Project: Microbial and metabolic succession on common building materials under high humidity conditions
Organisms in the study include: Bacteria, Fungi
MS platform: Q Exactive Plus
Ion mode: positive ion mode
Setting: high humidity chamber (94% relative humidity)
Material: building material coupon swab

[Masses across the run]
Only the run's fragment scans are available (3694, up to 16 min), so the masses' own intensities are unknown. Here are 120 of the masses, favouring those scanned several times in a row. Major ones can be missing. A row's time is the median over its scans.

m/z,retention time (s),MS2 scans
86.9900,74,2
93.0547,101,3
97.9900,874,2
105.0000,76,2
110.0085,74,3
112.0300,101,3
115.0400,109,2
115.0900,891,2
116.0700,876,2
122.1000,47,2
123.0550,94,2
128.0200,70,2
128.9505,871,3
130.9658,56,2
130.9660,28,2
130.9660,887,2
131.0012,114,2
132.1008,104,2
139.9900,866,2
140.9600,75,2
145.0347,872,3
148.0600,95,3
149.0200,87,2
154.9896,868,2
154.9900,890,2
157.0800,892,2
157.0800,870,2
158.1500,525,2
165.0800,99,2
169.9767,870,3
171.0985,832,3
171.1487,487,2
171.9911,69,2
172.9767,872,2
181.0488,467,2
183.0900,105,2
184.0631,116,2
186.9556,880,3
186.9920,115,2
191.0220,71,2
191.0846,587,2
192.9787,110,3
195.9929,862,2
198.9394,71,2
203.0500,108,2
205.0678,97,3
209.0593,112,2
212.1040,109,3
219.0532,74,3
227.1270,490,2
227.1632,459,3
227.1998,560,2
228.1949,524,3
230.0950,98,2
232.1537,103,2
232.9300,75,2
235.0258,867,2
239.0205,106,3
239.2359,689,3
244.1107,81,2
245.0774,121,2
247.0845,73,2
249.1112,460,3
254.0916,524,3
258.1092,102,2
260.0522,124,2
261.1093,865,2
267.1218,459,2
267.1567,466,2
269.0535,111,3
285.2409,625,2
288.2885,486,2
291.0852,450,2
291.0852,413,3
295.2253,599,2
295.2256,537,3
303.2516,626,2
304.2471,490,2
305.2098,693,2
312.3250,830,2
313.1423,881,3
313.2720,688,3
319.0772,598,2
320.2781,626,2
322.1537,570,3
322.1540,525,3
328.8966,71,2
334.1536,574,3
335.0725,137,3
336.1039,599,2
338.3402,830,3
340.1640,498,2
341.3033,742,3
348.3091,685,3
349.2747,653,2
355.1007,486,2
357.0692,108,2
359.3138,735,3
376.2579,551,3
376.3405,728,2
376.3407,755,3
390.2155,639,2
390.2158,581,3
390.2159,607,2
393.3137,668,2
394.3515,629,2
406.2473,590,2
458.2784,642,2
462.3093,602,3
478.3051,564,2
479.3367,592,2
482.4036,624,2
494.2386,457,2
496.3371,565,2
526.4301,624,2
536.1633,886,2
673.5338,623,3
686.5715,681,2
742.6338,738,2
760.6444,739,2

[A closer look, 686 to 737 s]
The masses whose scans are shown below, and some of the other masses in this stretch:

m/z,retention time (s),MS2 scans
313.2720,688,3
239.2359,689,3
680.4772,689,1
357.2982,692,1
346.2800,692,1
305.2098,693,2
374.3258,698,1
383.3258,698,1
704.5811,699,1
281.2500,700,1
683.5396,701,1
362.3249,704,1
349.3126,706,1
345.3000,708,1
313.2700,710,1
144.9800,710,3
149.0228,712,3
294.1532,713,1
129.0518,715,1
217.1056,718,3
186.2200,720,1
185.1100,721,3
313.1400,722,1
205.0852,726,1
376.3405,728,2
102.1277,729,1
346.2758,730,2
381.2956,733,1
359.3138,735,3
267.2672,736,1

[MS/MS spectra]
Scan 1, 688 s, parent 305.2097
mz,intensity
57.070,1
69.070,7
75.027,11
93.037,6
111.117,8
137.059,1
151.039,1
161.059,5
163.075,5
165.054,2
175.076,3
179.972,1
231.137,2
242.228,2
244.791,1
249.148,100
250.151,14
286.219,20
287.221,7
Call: Neutral losses: C4H8 to 249.148. Fragments: 249.148 C15H21O3+, 163.075 C10H11O2+, 161.059 C10H9O2+, 111.117 C8H15+, 69.070 C5H9+. [M+H]+ of C19H28O3; best candidate, uncertain: Flavoglaucin, CCCCCCCc1c(O)cc(CC=C(C)C)c(O)c1C=O.
Structure candidates for C19H28O3 [M+H]+, most likely first: Flavoglaucin, CCCCCCCc1c(O)cc(CC=C(C)C)c(O)c1C=O: 53% | something else: 47%

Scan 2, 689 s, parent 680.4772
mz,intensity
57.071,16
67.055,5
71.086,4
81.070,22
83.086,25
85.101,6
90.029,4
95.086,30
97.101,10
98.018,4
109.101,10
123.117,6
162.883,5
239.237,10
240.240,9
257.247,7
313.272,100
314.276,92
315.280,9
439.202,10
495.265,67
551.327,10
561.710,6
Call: Ion formula probably C42H67NO4P+. Another ion of the same compound would help confirm this.

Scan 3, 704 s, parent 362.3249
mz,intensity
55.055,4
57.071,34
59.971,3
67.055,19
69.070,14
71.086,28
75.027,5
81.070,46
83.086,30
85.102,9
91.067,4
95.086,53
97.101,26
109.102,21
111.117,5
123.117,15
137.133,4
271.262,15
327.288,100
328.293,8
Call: Neutral losses: H2O + NH3 to 327.288, C3H9NO2 to 271.262. Assigned ions: 327.288 C20H39O3+, 95.086 C7H11+. Ion C20H44NO4+, likely [M+NH4]+ of C20H40O4; structure open.

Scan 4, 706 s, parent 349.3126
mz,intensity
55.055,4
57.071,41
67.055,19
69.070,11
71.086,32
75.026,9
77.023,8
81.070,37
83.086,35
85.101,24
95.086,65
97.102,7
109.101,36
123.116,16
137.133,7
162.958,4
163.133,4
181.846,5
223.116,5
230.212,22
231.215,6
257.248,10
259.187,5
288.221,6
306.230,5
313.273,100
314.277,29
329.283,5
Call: By mass alone: 109.101 C8H13+, 95.086 C7H11+, 83.086 C6H11+, 81.070 C6H9+, 57.071 C4H9+.

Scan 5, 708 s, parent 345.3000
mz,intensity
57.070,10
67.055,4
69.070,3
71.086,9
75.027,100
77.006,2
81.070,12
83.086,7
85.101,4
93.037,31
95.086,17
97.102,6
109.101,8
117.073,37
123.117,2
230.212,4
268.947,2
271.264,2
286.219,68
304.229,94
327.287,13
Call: Ion formula probably C20H41O4+. Another ion of the same compound would help confirm this. Some main peaks are unassigned, so the spectrum may be mixed.

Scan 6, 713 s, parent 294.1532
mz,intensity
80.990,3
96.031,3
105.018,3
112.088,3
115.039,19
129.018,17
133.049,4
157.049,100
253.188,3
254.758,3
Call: Assigned product ions: 157.049 C7H9O4+, 129.018 C5H5O4+, 115.039 C5H7O3+. Likely Triethyl citrate, CCOC(=O)CC(O)(CC(=O)OCC)C(=O)OCC (C12H20O7, [M+NH4]+). Likely class: Carboxylic acids and derivatives.
Structure candidates for C12H20O7 [M+NH4]+, most likely first: Triethyl citrate, CCOC(=O)CC(O)(CC(=O)OCC)C(=O)OCC: 87% | something else: 13%

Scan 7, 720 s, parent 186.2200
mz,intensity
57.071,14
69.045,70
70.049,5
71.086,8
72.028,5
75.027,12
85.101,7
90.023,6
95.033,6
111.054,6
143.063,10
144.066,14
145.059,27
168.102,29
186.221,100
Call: Ion formula probably C12H28N+. A better scan would help confirm this. Some main peaks are unassigned, so the spectrum may be mixed.

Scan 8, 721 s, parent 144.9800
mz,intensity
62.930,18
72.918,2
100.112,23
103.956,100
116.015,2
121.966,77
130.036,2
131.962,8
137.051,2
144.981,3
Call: Reads as inorganic or metal-containing ion.

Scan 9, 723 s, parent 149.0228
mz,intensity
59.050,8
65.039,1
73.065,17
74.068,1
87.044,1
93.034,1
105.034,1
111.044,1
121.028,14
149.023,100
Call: Neutral losses: CO to 121.028. Composition C8H5O3+; not identified further. Possibly formed in the source.

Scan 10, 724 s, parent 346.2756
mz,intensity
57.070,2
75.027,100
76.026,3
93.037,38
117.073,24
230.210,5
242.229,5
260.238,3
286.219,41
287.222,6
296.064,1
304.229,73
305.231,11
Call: Neutral losses: C3H6 to 304.229. Ranked ion formulas (unconfirmed): C19H40NO2S+, score 0.19.

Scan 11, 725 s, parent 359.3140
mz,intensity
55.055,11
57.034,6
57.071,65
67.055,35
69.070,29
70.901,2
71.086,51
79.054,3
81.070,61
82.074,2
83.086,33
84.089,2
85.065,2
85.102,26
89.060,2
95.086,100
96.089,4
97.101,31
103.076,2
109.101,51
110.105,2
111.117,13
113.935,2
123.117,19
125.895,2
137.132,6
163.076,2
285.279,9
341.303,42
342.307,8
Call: [M+H]+ of MG 18:0, C21H42O4; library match, given at the level the spectrum supports. Branching and the place of the chain on the backbone are not determined.

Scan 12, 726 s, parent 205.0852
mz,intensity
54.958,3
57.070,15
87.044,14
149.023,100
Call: Neutral losses: C4H8 to 149.023. [M+H-H2O]+ of C12H14O4; best candidate, uncertain: Monobutyl phthalate, CCCCOC(=O)c1ccccc1C(=O)O.
Structure candidates for C12H14O4 [M+H-H2O]+, most likely first: Monobutyl phthalate, CCCCOC(=O)c1ccccc1C(=O)O: 66% | something else: 34%

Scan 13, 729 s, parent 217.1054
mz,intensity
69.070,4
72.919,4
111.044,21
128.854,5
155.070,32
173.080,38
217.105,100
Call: Ranked ion formulas (unconfirmed): C10H17O5+, score 0.48.

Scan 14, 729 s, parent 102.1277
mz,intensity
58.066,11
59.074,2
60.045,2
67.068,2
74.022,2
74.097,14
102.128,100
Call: Neutral losses: C2H4 to 74.097. Ion C6H16N+, likely [M+H]+ of C6H15N; structure open.
Structure candidates for C6H15N [M+H]+, most likely first: Triethylamine, CCN(CC)CC: 56% | something else: 44%

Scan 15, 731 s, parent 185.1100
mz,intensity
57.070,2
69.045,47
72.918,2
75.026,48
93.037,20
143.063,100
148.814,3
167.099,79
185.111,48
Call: Neutral losses: H2O to 167.099, C3H6 to 143.063. By mass alone: 69.045 C3H5N2+.

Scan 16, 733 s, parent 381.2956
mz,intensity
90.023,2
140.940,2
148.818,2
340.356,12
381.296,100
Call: Comes out with scan 11, and together they fit one molecule, C21H42O4, as [M+H]+ there and [M+Na]+ here. The ion is then C21H42NaO4+.

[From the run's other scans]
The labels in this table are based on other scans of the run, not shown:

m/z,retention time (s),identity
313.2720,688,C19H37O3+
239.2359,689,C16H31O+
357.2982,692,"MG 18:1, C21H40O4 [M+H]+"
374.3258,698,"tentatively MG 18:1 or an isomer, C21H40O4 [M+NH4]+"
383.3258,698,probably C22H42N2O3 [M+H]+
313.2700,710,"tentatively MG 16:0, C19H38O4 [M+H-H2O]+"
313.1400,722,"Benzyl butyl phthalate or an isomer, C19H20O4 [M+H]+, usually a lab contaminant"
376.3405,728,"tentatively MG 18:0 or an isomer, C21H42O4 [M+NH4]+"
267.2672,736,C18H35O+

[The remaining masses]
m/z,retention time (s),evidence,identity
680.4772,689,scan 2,tentatively C42H67NO4P+
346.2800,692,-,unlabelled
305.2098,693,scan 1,"tentatively Flavoglaucin, C19H28O3 [M+H]+"
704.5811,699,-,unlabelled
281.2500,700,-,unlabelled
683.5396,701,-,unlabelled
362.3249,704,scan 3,probably C20H40O4 [M+NH4]+
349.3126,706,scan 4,unlabelled
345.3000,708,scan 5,tentatively C20H41O4+ (the spectrum may be mixed)
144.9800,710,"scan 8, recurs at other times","probably an inorganic or metal-containing ion (perhaps background, or a peak's tail)"
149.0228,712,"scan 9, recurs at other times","probably C8H5O3+ (perhaps background, or a peak's tail)"
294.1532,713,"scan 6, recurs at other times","likely Triethyl citrate, C12H20O7 [M+NH4]+, usually a lab contaminant (perhaps background, or a peak's tail)"
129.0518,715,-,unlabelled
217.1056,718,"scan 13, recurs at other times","unlabelled (perhaps background, or a peak's tail)"
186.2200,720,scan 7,tentatively C12H28N+ (the spectrum may be mixed)
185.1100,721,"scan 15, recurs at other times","unlabelled (perhaps background, or a peak's tail)"
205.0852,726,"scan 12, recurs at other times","tentatively Monobutyl phthalate, C12H14O4 [M+H-H2O]+, usually a lab contaminant (perhaps background, or a peak's tail)"
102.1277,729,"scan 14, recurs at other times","probably C6H15N [M+H]+ (perhaps background, or a peak's tail)"
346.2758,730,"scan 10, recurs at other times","unlabelled (perhaps background, or a peak's tail)"
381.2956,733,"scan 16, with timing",probably [M+Na]+ of the molecule that gives 359.3138 (putatively MG 18:0)
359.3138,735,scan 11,"putatively MG 18:0, C21H42O4 [M+H]+"

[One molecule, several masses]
- At 735 s, 2 masses probably come from one molecule, putatively MG 18:0 (C21H42O4): 359.3138 [M+H]+ and 381.2956 [M+Na]+.